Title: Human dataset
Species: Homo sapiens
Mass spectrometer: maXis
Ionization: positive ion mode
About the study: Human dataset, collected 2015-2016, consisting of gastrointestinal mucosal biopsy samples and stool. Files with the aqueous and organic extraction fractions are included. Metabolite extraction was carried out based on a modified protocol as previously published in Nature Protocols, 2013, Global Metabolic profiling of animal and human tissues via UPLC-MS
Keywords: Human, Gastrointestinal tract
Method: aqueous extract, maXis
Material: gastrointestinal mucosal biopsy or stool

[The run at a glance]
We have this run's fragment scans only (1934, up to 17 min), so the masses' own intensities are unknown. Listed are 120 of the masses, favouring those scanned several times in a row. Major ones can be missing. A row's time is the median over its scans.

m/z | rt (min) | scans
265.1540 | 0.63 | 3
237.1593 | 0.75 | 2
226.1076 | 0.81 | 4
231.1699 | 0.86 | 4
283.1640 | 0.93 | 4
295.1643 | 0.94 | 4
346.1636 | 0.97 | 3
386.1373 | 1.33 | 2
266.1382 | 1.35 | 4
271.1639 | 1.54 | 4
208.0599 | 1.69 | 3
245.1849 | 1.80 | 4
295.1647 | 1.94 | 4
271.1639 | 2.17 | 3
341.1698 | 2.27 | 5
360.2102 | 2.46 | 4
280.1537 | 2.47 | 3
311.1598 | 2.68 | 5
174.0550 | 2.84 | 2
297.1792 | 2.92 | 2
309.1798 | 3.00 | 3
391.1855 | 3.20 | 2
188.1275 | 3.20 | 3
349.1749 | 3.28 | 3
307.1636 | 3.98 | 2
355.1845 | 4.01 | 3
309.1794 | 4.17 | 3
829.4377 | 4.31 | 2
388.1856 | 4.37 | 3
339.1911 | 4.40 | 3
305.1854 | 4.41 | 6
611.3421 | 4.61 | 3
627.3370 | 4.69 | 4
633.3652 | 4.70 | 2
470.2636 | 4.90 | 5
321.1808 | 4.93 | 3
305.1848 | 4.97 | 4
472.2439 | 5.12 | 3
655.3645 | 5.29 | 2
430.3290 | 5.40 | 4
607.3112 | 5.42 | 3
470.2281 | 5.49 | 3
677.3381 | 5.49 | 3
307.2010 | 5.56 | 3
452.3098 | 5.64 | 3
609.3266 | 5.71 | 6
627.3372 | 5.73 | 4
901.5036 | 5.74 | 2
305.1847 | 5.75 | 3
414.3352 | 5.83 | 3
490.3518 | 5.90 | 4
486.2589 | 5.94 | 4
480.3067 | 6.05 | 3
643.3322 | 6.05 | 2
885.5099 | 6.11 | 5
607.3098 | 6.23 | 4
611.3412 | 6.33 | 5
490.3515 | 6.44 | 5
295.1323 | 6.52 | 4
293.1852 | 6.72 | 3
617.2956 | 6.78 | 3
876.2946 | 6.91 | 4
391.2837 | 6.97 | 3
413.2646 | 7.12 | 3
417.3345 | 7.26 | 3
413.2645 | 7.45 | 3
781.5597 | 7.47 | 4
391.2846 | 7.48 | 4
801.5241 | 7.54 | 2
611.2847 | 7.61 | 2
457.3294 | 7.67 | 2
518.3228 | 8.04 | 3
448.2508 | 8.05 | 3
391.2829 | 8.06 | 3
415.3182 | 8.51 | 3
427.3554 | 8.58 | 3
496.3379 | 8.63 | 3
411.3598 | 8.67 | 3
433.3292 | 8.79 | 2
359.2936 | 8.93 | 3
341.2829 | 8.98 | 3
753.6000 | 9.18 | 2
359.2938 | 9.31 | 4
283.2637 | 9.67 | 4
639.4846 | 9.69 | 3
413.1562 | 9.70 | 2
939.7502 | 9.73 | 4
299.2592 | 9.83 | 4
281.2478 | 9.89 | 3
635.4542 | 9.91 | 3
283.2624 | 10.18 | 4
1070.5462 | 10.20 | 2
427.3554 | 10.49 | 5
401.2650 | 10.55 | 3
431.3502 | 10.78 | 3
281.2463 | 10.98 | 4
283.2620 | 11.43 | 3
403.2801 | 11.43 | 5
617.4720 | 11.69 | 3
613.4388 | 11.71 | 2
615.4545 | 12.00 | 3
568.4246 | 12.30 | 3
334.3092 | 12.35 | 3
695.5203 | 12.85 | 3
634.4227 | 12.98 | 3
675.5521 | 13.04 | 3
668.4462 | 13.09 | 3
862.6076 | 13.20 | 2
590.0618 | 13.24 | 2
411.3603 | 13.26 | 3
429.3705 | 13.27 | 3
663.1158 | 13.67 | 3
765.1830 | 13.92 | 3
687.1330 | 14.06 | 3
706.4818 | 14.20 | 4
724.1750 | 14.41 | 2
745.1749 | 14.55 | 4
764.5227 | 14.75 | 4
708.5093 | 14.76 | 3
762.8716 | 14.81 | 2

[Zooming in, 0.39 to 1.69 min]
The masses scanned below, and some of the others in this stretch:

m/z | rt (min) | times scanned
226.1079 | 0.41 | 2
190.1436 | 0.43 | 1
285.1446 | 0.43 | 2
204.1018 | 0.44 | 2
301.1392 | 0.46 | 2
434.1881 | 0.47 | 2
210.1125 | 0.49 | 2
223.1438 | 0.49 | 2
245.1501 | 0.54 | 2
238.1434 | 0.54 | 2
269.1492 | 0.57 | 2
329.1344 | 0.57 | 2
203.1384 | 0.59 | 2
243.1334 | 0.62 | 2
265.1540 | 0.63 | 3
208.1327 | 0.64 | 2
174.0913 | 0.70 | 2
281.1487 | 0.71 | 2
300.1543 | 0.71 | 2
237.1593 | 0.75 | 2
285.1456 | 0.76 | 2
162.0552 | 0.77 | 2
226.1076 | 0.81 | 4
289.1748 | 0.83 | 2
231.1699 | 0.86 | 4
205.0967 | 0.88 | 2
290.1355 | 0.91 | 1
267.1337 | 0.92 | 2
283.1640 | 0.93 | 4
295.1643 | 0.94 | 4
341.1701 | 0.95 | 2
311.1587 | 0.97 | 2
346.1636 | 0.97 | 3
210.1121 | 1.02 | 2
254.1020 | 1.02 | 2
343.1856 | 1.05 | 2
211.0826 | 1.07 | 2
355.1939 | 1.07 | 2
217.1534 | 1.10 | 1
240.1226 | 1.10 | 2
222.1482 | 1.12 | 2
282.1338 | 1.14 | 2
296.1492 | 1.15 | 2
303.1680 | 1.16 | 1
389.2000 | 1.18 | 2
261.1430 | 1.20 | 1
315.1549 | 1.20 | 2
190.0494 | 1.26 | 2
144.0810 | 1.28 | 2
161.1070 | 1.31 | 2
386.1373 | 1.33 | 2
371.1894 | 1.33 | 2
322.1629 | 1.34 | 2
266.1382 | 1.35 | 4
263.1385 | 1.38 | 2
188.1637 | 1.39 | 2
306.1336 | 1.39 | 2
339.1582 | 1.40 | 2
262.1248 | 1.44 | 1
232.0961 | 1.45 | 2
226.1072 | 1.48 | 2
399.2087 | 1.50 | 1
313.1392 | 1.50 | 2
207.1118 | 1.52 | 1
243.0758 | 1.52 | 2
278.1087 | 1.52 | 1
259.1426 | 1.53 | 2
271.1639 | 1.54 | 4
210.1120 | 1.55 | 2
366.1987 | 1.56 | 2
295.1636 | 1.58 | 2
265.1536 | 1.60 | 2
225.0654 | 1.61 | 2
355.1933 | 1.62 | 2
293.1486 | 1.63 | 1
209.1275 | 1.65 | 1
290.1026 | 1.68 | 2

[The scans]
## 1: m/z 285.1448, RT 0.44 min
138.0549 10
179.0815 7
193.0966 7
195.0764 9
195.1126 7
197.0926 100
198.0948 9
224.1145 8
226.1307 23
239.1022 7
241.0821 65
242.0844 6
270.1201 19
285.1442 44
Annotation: C13H20N2O5, [M+H]+: Palythene or an isomer (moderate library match). CC=CNC1=C(OC)C(=NCC(=O)O)CC(O)(CO)C1 Could also be CCC=NC1=C(OC)C(=NCC(=O)O)CC(O)(CO)C1.
Peaks: 138.0549 = C7H8NO2+ loss of C6H13NO3 | 179.0815 = C9H11N2O2+ loss of C4H10O3 | 195.1126 = C10H15N2O2+ loss of C3H6O3 | 197.0926 = C9H13N2O3+ loss of C4H8O2 | 226.1307 = C11H18N2O3+• | 239.1022 = C11H15N2O4+ loss of C2H6O | 241.0821 = C10H13N2O5+ loss of C3H8 | 270.1201 = C12H18N2O5+• | 285.1442 = C13H21N2O5+ precursor

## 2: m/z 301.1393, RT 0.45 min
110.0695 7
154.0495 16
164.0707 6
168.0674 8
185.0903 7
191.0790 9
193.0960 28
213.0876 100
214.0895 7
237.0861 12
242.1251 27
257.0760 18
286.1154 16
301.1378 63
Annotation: Ion C13H21N2O6+, likely [M+H]+ of C13H20N2O6; structure open.
Peaks: 154.0495 = C7H8NO3+ loss of C6H13NO3 | 164.0707 = C9H10NO2+ loss of C4H11NO4 | 213.0876 = C9H13N2O4+ loss of C4H8O2 | 237.0861 = C11H13N2O4+ | 242.1251 = C11H18N2O4+• | 257.0760 = C10H13N2O6+ loss of C3H8 | 286.1154 = C12H18N2O6+• | 301.1378 = C13H21N2O6+ precursor

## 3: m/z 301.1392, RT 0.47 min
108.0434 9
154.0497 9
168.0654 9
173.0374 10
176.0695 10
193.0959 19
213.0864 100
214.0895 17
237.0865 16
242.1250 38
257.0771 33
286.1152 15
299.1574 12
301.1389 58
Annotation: Ion C13H21N2O6+, likely [M+H]+ of C13H20N2O6; structure open.
Peaks: 154.0497 = C7H8NO3+ loss of C6H13NO3 | 168.0654 = C8H10NO3+ loss of C5H11NO3 | 213.0864 = C9H13N2O4+ loss of C4H8O2 | 237.0865 = C11H13N2O4+ | 242.1250 = C11H18N2O4+• | 257.0771 = C10H13N2O6+ loss of C3H8 | 286.1152 = C12H18N2O6+• | 301.1389 = C13H21N2O6+ precursor

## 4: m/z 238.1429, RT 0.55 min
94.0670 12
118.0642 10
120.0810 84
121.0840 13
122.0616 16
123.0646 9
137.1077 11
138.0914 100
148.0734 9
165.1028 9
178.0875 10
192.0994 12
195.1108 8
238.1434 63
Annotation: Composition C13H20NO3+; not identified further.
Peaks: 118.0642 = C8H8N+ loss of C5H12O3 | 120.0810 = C8H10N+ loss of C5H10O3 | 138.0914 = C8H12NO+ loss of C5H8O2 | 238.1434 = C13H20NO3+ precursor

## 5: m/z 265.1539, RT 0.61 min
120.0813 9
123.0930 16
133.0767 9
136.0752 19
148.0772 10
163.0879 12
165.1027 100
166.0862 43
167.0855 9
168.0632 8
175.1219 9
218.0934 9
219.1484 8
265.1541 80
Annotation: Composition C14H21N2O3+; not identified further.
Peaks: 120.0813 = C8H10N+ loss of C6H11NO3 | 133.0767 = C8H9N2+ loss of C6H12O3 | 136.0752 = C8H10NO+ loss of C6H11NO2 | 165.1027 = C9H13N2O+ loss of C5H8O2 | 166.0862 = C9H12NO2+ loss of C5H9NO | 167.0855 = C13H11+ | 219.1484 = C13H19N2O+ loss of CH2O2 | 265.1541 = C14H21N2O3+ precursor

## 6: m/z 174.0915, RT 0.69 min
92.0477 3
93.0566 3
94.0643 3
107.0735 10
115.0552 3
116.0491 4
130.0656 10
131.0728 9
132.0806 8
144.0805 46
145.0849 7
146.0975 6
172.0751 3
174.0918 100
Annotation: Composition C11H12NO+; not identified further.
Structure candidates, most likely first: C[n+]1cccc(Cc2ccco2)c1 as [M]+ (in silico): 0.06 | 5-(furan-2-ylmethyl)-2-methylpyridine, Cc1ccc(Cc2ccco2)cn1 as [M+H]+: 0.04 | something else: 0.90
Peaks: 94.0643 = C6H8N+ loss of C5H4O | 107.0735 = C7H9N+• | 115.0552 = C9H7+ loss of C2H5NO | 116.0491 = C8H6N+ loss of C3H6O | 130.0656 = C9H8N+ loss of C2H4O | 131.0728 = C9H9N+• | 132.0806 = C9H10N+ loss of C2H2O | 144.0805 = C10H10N+ loss of CH2O | 174.0918 = C11H12NO+ precursor

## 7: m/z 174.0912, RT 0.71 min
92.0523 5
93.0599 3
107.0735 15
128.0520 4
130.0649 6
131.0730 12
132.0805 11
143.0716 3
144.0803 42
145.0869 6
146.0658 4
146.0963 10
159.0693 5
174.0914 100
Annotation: Composition C11H12NO+; not identified further.
Structure candidates, most likely first: C[n+]1cccc(Cc2ccco2)c1 as [M]+ (in silico): 0.06 | 5-(furan-2-ylmethyl)-2-methylpyridine, Cc1ccc(Cc2ccco2)cn1 as [M+H]+: 0.04 | something else: 0.90
Peaks: 107.0735 = C7H9N+• | 130.0649 = C9H8N+ loss of C2H4O | 131.0730 = C9H9N+• | 132.0805 = C9H10N+ loss of C2H2O | 144.0803 = C10H10N+ loss of CH2O | 146.0963 = C10H12N+ loss of CO | 174.0914 = C11H12NO+ precursor

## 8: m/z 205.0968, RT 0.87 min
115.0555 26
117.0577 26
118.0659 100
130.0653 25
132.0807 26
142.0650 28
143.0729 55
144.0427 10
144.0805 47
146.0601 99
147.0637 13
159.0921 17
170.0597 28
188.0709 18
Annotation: [M+H]+, C11H12N2O2, NC(Cc1c[nH]c2ccccc12)C(=O)O, Tryptophan [level 2] Regioisomers cannot be ruled out by MS2.
Peaks: 117.0577 = C8H7N+• | 118.0659 = C8H8N+ (piece *c1c[nH]c2ccccc12) | 130.0653 = C9H8N+ indolylmethyl (quinolinium) | 132.0807 = C9H10N+ (piece *Cc1c[nH]c2ccccc12) | 142.0650 = C10H8N+ loss of CH5NO2 | 143.0729 = C10H9N+• | 144.0805 = C10H10N+ loss of CH3NO2 | 146.0601 = C9H8NO+ loss of C2H5NO | 159.0921 = C10H11N2+ tryptophan immonium | 170.0597 = C11H8NO+ loss of H2O + NH3 | 188.0709 = C11H10NO2+ loss of NH3

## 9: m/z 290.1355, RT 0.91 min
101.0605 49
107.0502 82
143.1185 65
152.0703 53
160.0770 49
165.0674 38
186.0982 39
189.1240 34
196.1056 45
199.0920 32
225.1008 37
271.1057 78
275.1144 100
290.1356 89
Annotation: By mass alone: 143.1185 C7H15N2O+, 101.0605 C5H9O2+. No formula scored well. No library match.

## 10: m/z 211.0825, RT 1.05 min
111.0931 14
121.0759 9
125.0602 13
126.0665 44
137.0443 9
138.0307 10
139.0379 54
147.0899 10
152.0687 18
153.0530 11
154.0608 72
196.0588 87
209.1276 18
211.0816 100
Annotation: Composition C8H11N4O3+; not identified further. Class: Imidazopyrimidines.
Peaks: 121.0759 = C7H9N2+ loss of CH2N2O3 | 126.0665 = C5H8N3O+ loss of C3H3NO2 | 138.0307 = C5H4N3O2+ loss of C3H7NO | 152.0687 = C6H8N4O+• | 153.0530 = C6H7N3O2+• | 154.0608 = C6H8N3O2+ loss of C2H3NO | 196.0588 = C7H8N4O3+• | 211.0816 = C8H11N4O3+ precursor

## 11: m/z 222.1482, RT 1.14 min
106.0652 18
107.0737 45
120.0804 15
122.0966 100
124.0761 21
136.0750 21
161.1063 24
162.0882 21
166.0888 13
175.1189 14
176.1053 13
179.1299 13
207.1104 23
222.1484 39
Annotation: Composition C13H20NO2+; not identified further.
Peaks: 106.0652 = C7H8N+ loss of C6H12O2 | 107.0737 = C7H9N+• | 120.0804 = C8H10N+ loss of C5H10O2 | 122.0966 = C8H12N+ loss of C5H8O2 | 124.0761 = C7H10NO+ loss of C6H10O | 136.0750 = C8H10NO+ loss of C5H10O | 179.1299 = C11H17NO+• | 222.1484 = C13H20NO2+ precursor

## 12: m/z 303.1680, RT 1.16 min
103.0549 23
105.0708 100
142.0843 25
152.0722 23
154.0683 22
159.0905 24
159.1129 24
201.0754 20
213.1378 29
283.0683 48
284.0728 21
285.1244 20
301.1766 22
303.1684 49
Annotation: By mass alone: 159.1129 C7H15N2O2+, 103.0549 C8H7+. No formula scored well. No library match.

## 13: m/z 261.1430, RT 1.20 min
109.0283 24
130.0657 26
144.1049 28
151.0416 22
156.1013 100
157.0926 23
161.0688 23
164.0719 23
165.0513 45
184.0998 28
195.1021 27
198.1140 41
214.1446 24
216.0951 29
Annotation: By mass alone: 130.0657 C9H8N+. Possible markers: 130.0657 (indole methylene). No formula scored well. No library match.

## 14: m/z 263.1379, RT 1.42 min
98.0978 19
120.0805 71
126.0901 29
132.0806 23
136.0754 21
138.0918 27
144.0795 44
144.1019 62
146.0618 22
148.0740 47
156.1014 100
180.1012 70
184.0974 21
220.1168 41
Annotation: Best ion formula, uncertain: C14H19N2O3+.

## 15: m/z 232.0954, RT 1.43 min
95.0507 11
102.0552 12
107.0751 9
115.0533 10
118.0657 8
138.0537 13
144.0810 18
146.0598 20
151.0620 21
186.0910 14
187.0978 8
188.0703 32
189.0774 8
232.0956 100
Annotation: Composition C13H14NO3+; not identified further. A better scan would help confirm this.

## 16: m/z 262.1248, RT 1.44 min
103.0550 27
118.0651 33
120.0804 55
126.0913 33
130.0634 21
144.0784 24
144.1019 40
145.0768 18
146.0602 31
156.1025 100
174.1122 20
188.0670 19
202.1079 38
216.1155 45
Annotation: By mass alone: 126.0913 C7H12NO+, 120.0804 C8H10N+, 118.0651 C8H8N+, 103.0550 C8H7+. Possible markers: 120.0804 (phenylalanine immonium). No formula scored well. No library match.

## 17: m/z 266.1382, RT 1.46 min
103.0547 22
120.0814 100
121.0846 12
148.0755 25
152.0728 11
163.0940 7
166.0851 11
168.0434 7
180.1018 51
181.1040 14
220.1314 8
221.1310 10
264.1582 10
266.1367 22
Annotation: Composition C14H20NO4+; not identified further.
Peaks: 103.0547 = C8H7+ loss of C6H13NO4 | 120.0814 = C8H10N+ loss of C6H10O4 | 148.0755 = C9H10NO+ loss of C5H10O3 | 168.0434 = C11H6NO+ | 180.1018 = C10H14NO2+ loss of C4H6O2 | 266.1367 = C14H20NO4+ precursor

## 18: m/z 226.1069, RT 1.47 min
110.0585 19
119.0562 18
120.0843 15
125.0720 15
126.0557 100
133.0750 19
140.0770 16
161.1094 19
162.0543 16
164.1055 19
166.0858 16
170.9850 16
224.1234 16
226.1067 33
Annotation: Best ion formula, uncertain: C11H16NO4+.

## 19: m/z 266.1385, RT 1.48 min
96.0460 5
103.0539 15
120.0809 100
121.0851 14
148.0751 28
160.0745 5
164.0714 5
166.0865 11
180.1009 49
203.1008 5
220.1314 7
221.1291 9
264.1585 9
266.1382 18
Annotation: Composition C14H20NO4+; not identified further.
Peaks: 103.0539 = C8H7+ loss of C6H13NO4 | 120.0809 = C8H10N+ loss of C6H10O4 | 148.0751 = C9H10NO+ loss of C5H10O3 | 164.0714 = C9H10NO2+ loss of C5H10O2 | 166.0865 = C9H12NO2+ loss of C5H8O2 | 180.1009 = C10H14NO2+ loss of C4H6O2 | 266.1382 = C14H20NO4+ precursor

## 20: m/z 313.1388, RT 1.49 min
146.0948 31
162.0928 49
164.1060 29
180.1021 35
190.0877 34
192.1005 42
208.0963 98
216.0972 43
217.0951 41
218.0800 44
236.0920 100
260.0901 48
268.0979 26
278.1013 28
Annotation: Best ion formula, uncertain: C14H21N2O6+.
Peaks: 164.1060 = C10H14NO+ loss of C4H7NO5 | 180.1021 = C10H14NO2+ loss of C4H7NO4 | 208.0963 = C11H14NO3+ loss of C3H7NO3 | 218.0800 = C12H12NO3+ | 236.0920 = C12H14NO4+ loss of C2H7NO2 | 278.1013 = C14H16NO5+ loss of H2O + NH3

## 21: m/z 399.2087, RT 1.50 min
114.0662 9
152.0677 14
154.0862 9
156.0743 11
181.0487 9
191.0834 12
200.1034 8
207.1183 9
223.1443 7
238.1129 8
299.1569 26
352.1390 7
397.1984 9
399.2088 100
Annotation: By mass alone: 154.0862 C8H12NO2+. No formula scored well. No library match.

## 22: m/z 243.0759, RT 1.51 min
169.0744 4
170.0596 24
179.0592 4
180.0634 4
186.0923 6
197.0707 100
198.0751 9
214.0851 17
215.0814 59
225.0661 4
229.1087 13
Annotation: Ion C13H11N2O3+, likely [M+H]+ of C13H10N2O3; structure open.
Structure candidates for C13H10N2O3 [M+H]+, most likely first: Cc1nc(C(=O)O)cc2c1[nH]c1ccc(O)cc12 (in silico): 0.08 | 5-(6-hydroxy-1H-indol-3-yl)-1H-pyrrole-2-carboxylic acid, O=C(O)c1ccc(-c2c[nH]c3cc(O)ccc23)[nH]1: 0.04 | Cc1nc(C(=O)O)cc2c1[nH]c1cc(O)ccc12 (in silico): 0.03 | 5-(4-hydroxy-1H-indol-3-yl)-1H-pyrrole-2-carboxylic acid, O=C(O)c1ccc(-c2c[nH]c3cccc(O)c23)[nH]1: 0.03 | something else: 0.82
Peaks: 170.0596 = C11H8NO+ loss of C2H3NO2 | 197.0707 = C12H9N2O+ loss of CH2O2 | 215.0814 = C12H11N2O2+ loss of CO | 225.0661 = C13H9N2O2+ loss of H2O

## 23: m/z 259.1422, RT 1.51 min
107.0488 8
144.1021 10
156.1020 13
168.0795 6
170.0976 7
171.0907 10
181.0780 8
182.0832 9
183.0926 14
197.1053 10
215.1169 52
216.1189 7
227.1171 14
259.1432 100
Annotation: Ion C15H19N2O2+, likely [M+H]+ of C15H18N2O2; structure open. A better scan would help confirm this.
Peaks: 107.0488 = C7H7O+ loss of C8H12N2O | 144.1021 = C7H14NO2+ loss of C8H5N | 156.1020 = C8H14NO2+ loss of C7H5N | 171.0907 = C11H11N2+ loss of C4H8O2 | 182.0832 = C12H10N2+• | 183.0926 = C12H11N2+ loss of C3H8O2 | 215.1169 = C13H15N2O+ loss of C2H4O | 227.1171 = C14H15N2O+ loss of CH4O | 259.1432 = C15H19N2O2+ precursor

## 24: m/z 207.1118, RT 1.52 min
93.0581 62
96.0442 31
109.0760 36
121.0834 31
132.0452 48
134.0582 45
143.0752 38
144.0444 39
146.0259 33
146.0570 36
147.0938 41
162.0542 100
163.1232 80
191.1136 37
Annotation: Ion C11H15N2O2+, likely [M+H]+ of C11H14N2O2; structure open. Much of the strong signal is not assigned to this ion.

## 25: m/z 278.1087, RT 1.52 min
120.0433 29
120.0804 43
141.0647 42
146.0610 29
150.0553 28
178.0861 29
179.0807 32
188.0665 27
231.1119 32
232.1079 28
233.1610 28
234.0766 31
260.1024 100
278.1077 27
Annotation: No formula scored well. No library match.

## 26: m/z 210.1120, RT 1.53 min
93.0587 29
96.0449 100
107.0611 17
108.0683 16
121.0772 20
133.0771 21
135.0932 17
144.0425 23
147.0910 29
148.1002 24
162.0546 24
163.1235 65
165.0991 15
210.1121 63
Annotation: Ion C11H16NO3+, likely [M+H]+ of C11H15NO3; structure open.

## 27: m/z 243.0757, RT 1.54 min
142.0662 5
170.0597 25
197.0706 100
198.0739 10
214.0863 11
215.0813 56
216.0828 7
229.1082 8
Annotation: Mass differences fit CO to 215.0813, CH2O2 to 197.0706. Formula candidates: C13H11N2O3+, score 0.91. The first would be C13H10N2O3 as [M+H]+. Under C13H11N2O3+: fragments: 215.0813 C12H11N2O2+, 197.0706 C12H9N2O+, 170.0597 C11H8NO+. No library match.

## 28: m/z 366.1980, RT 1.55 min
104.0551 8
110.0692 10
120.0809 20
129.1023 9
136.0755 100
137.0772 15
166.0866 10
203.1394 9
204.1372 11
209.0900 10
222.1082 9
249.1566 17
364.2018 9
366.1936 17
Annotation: By mass alone: 129.1023 C6H13N2O+, 120.0809 C8H10N+. Possible markers: 120.0809 (phenylalanine immonium). No formula scored well. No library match.

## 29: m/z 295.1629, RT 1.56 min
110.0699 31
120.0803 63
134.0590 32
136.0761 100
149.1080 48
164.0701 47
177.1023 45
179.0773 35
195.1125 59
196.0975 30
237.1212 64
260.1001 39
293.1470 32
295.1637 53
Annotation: Tentatively H-Tyr-Ile-OH, CCC(C)C(NC(=O)C(N)Cc1ccc(O)cc1)C(=O)O or a related isomer (C15H22N2O4, [M+H]+). A better scan would help confirm this.
Peaks: 120.0803 = C8H10N+ loss of C7H13NO4 | 134.0590 = C8H8NO+ loss of C7H15NO3 | 136.0761 = C8H10NO+ loss of C7H13NO3 | 149.1080 = C9H13N2+ loss of C6H10O4 | 164.0701 = C9H10NO2+ loss of C6H13NO2 | 177.1023 = C10H13N2O+ loss of C5H10O3 | 195.1125 = C10H15N2O2+ loss of C5H8O2 | 196.0975 = C10H14NO3+ loss of C5H9NO | 295.1637 = C15H23N2O4+ precursor

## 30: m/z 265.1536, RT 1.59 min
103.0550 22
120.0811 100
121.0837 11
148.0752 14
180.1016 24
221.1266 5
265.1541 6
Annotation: Ion C14H21N2O3+, likely [M+H]+ of C14H20N2O3; structure open.
Peaks: 103.0550 = C8H7+ loss of C6H14N2O3 | 120.0811 = C8H10N+ loss of C6H11NO3 | 148.0752 = C9H10NO+ loss of C5H11NO2 | 180.1016 = C10H14NO2+ loss of C4H7NO | 265.1541 = C14H21N2O3+ precursor

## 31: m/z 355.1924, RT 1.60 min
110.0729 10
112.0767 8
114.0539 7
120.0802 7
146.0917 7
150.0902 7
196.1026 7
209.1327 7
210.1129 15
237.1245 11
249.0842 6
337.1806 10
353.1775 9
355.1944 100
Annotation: By mass alone: 146.0917 C5H12N3O2+, 120.0802 C8H10N+. Possible markers: 120.0802 (phenylalanine immonium). No formula scored well. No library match.

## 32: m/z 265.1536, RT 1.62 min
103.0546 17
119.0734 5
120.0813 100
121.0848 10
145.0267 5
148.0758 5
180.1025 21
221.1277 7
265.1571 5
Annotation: Ion C14H21N2O3+, likely [M+H]+ of C14H20N2O3; structure open. Class: Carboxylic acids and derivatives.
Peaks: 103.0546 = C8H7+ loss of C6H14N2O3 | 120.0813 = C8H10N+ loss of C6H11NO3 | 148.0758 = C9H10NO+ loss of C5H11NO2 | 180.1025 = C10H14NO2+ loss of C4H7NO | 221.1277 = C12H17N2O2+ loss of C2H4O | 265.1571 = C14H21N2O3+ precursor

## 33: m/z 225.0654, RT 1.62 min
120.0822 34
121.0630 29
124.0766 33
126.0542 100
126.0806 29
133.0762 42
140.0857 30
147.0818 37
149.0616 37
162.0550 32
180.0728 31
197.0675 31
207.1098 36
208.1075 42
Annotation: Best ion formula, uncertain: C13H9N2O2+. Another ion of the same compound would help confirm this. Much of the strong signal is not assigned to this ion.

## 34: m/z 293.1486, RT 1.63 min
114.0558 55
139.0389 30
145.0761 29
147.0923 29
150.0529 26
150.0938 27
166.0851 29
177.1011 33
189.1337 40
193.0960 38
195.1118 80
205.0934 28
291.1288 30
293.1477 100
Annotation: Best ion formula, uncertain: C15H21N2O4+.

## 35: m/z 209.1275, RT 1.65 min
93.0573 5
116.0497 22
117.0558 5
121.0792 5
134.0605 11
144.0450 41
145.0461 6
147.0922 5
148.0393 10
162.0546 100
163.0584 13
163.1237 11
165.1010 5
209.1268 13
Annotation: Composition C11H17N2O2+; not identified further. A better scan would help confirm this. Much of the strong signal is not assigned to this ion.

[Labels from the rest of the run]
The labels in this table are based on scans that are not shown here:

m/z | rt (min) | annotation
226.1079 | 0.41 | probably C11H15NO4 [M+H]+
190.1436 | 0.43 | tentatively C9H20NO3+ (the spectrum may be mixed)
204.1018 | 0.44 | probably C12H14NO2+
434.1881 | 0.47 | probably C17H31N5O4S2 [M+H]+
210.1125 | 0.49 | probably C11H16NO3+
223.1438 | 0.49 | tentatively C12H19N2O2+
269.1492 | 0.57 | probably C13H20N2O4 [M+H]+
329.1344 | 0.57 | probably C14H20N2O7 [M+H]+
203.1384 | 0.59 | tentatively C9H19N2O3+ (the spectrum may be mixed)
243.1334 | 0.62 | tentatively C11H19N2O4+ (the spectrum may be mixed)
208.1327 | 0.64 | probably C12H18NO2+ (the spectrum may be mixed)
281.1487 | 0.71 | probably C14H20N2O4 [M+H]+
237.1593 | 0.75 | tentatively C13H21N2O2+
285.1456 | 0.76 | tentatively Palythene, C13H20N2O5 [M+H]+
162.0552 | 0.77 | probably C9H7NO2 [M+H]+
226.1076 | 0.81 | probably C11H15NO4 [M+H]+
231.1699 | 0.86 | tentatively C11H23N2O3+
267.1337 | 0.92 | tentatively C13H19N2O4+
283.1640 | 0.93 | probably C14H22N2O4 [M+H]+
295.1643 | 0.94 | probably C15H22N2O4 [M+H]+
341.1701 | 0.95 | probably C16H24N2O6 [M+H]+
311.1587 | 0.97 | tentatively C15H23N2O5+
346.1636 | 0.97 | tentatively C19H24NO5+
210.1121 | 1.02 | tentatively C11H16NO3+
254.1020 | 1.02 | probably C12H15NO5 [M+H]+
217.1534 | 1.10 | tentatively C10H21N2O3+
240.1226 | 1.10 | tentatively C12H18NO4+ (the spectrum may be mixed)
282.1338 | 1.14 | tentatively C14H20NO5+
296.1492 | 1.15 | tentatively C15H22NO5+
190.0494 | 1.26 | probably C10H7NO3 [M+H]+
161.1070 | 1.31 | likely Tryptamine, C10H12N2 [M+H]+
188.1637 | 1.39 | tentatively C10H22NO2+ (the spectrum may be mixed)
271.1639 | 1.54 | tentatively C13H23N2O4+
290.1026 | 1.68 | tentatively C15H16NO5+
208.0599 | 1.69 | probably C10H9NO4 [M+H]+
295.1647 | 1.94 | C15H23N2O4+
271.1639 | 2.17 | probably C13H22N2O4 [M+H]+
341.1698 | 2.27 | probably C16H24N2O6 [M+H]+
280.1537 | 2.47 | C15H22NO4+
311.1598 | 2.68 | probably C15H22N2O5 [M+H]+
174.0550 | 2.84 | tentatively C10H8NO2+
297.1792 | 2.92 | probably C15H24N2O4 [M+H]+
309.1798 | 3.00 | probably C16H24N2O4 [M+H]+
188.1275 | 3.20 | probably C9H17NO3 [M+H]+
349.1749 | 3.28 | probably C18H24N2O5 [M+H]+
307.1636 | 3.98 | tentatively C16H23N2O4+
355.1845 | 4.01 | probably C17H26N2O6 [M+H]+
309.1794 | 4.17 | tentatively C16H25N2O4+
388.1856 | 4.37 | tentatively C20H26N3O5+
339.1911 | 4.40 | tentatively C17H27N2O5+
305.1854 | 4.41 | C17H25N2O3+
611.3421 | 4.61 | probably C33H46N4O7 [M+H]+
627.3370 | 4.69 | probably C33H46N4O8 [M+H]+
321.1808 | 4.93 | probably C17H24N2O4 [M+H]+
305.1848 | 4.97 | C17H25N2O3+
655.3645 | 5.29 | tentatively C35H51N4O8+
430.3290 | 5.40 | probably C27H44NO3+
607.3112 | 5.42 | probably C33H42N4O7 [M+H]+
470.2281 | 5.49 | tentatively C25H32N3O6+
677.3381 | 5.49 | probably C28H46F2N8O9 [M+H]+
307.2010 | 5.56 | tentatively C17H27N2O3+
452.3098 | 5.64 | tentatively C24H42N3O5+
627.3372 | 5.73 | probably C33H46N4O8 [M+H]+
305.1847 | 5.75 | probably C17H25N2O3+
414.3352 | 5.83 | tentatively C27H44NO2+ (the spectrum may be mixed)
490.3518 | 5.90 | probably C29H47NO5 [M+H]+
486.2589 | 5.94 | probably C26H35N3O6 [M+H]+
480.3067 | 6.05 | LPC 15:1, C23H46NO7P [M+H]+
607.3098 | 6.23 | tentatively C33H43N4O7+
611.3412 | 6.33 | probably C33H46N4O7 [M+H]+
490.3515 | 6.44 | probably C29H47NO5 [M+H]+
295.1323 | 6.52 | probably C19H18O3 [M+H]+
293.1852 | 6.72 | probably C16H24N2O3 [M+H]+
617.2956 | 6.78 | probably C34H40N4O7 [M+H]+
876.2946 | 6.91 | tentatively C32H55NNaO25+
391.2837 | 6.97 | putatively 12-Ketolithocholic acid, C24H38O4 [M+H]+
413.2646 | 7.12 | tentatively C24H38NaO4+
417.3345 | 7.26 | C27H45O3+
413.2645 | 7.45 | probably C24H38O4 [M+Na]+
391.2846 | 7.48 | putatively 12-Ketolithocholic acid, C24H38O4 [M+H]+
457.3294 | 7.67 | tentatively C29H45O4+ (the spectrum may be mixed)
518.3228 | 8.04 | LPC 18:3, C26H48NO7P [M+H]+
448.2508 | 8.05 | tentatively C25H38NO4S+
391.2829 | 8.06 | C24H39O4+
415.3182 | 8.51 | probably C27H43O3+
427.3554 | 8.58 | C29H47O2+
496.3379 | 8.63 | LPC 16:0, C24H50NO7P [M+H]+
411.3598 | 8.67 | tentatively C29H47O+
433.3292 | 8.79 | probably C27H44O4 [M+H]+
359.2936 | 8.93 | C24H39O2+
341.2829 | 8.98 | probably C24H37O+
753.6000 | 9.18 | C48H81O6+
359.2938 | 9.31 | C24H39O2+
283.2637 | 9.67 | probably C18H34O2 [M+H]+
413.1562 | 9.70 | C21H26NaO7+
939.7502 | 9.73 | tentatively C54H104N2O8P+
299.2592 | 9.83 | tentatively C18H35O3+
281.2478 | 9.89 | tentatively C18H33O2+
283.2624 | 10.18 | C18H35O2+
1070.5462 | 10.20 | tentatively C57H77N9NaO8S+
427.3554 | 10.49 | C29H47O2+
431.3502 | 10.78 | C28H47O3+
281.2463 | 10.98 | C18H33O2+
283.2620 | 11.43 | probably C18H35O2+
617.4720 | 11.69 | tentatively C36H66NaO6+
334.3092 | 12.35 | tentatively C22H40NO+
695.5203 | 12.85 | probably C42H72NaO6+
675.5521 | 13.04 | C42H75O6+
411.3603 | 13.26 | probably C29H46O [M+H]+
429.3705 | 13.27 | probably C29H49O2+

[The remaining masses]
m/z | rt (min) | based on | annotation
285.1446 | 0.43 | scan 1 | tentatively Palythene or an isomer, C13H20N2O5 [M+H]+
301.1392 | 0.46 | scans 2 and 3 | probably C13H20N2O6 [M+H]+
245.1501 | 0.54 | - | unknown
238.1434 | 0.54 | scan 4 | C13H20NO3+
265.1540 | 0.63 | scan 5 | C14H21N2O3+
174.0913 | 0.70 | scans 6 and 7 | C11H12NO+
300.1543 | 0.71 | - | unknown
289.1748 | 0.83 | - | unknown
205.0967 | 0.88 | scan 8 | putatively Tryptophan, C11H12N2O2 [M+H]+
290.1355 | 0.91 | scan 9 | unknown
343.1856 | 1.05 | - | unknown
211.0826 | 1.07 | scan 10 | C8H11N4O3+
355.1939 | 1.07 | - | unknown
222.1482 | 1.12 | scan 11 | C13H20NO2+
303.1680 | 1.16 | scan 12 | unknown
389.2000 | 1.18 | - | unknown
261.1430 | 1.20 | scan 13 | unknown
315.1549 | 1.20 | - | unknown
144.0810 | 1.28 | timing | probably [M+H-NH3]+ of the molecule that gives 161.1070 (likely Tryptamine)
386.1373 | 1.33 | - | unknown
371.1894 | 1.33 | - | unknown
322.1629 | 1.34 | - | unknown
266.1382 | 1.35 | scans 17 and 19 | C14H20NO4+
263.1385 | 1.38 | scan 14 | tentatively C14H19N2O3+
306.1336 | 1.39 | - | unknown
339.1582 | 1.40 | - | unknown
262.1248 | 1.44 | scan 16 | unknown
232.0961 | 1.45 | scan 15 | probably C13H14NO3+
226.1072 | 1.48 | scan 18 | tentatively C11H16NO4+
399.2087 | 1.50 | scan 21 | unknown
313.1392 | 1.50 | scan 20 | tentatively C14H21N2O6+
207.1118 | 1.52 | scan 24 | probably C11H14N2O2 [M+H]+ (the spectrum may be mixed)
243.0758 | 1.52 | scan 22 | probably C13H10N2O3 [M+H]+
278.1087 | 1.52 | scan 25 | unknown
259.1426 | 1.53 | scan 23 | probably C15H18N2O2 [M+H]+
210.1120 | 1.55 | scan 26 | probably C11H15NO3 [M+H]+
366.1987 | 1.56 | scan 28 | unknown
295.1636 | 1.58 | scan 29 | tentatively H-Tyr-Ile-OH or an isomer, C15H22N2O4 [M+H]+
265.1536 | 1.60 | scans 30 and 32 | probably C14H20N2O3 [M+H]+
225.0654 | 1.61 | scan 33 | tentatively C13H9N2O2+ (the spectrum may be mixed)
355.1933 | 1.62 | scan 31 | unknown
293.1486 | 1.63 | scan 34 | tentatively C15H21N2O4+
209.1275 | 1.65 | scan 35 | probably C11H17N2O2+ (the spectrum may be mixed)
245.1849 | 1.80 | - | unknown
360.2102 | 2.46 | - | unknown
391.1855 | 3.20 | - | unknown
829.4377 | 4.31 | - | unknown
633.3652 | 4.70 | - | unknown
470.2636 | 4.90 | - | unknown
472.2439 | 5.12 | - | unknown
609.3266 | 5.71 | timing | probably [M+H-H2O]+ of the molecule that gives 627.3372 (C33H46N4O8)
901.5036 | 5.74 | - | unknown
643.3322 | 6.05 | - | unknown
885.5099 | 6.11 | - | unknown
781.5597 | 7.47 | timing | probably [2M+H]+ of the molecule that gives 391.2846 (putatively 12-Ketolithocholic acid)
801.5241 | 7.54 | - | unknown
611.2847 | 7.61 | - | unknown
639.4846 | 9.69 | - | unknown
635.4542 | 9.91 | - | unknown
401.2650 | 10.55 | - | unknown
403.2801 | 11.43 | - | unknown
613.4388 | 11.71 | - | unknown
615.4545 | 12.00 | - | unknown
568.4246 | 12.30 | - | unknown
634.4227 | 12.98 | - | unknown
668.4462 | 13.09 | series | likely a PEG-type polymer or detergent, in a series with steps of C2H4O
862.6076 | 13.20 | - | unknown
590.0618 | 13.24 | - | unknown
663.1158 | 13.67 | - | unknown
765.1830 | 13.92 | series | likely a PEG-type polymer or detergent, in a series with steps of C2H4O
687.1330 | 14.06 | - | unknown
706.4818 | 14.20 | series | likely a PEG-type polymer or detergent, in a series with steps of C2H4O
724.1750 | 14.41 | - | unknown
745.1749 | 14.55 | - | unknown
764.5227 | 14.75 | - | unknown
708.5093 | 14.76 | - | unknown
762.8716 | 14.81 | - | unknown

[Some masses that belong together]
- At 1.31 min, 2 masses probably come from one molecule, likely Tryptamine (C10H12N2): 161.1070 [M+H]+ and 144.0810 [M+H-NH3]+.
- At 5.73 min, 2 masses probably come from one molecule, C33H46N4O8: 627.3372 [M+H]+ and 609.3266 [M+H-H2O]+.
- At 7.48 min, 2 masses probably come from one molecule, putatively 12-Ketolithocholic acid (C24H38O4): 391.2846 [M+H]+ and 781.5597 [2M+H]+.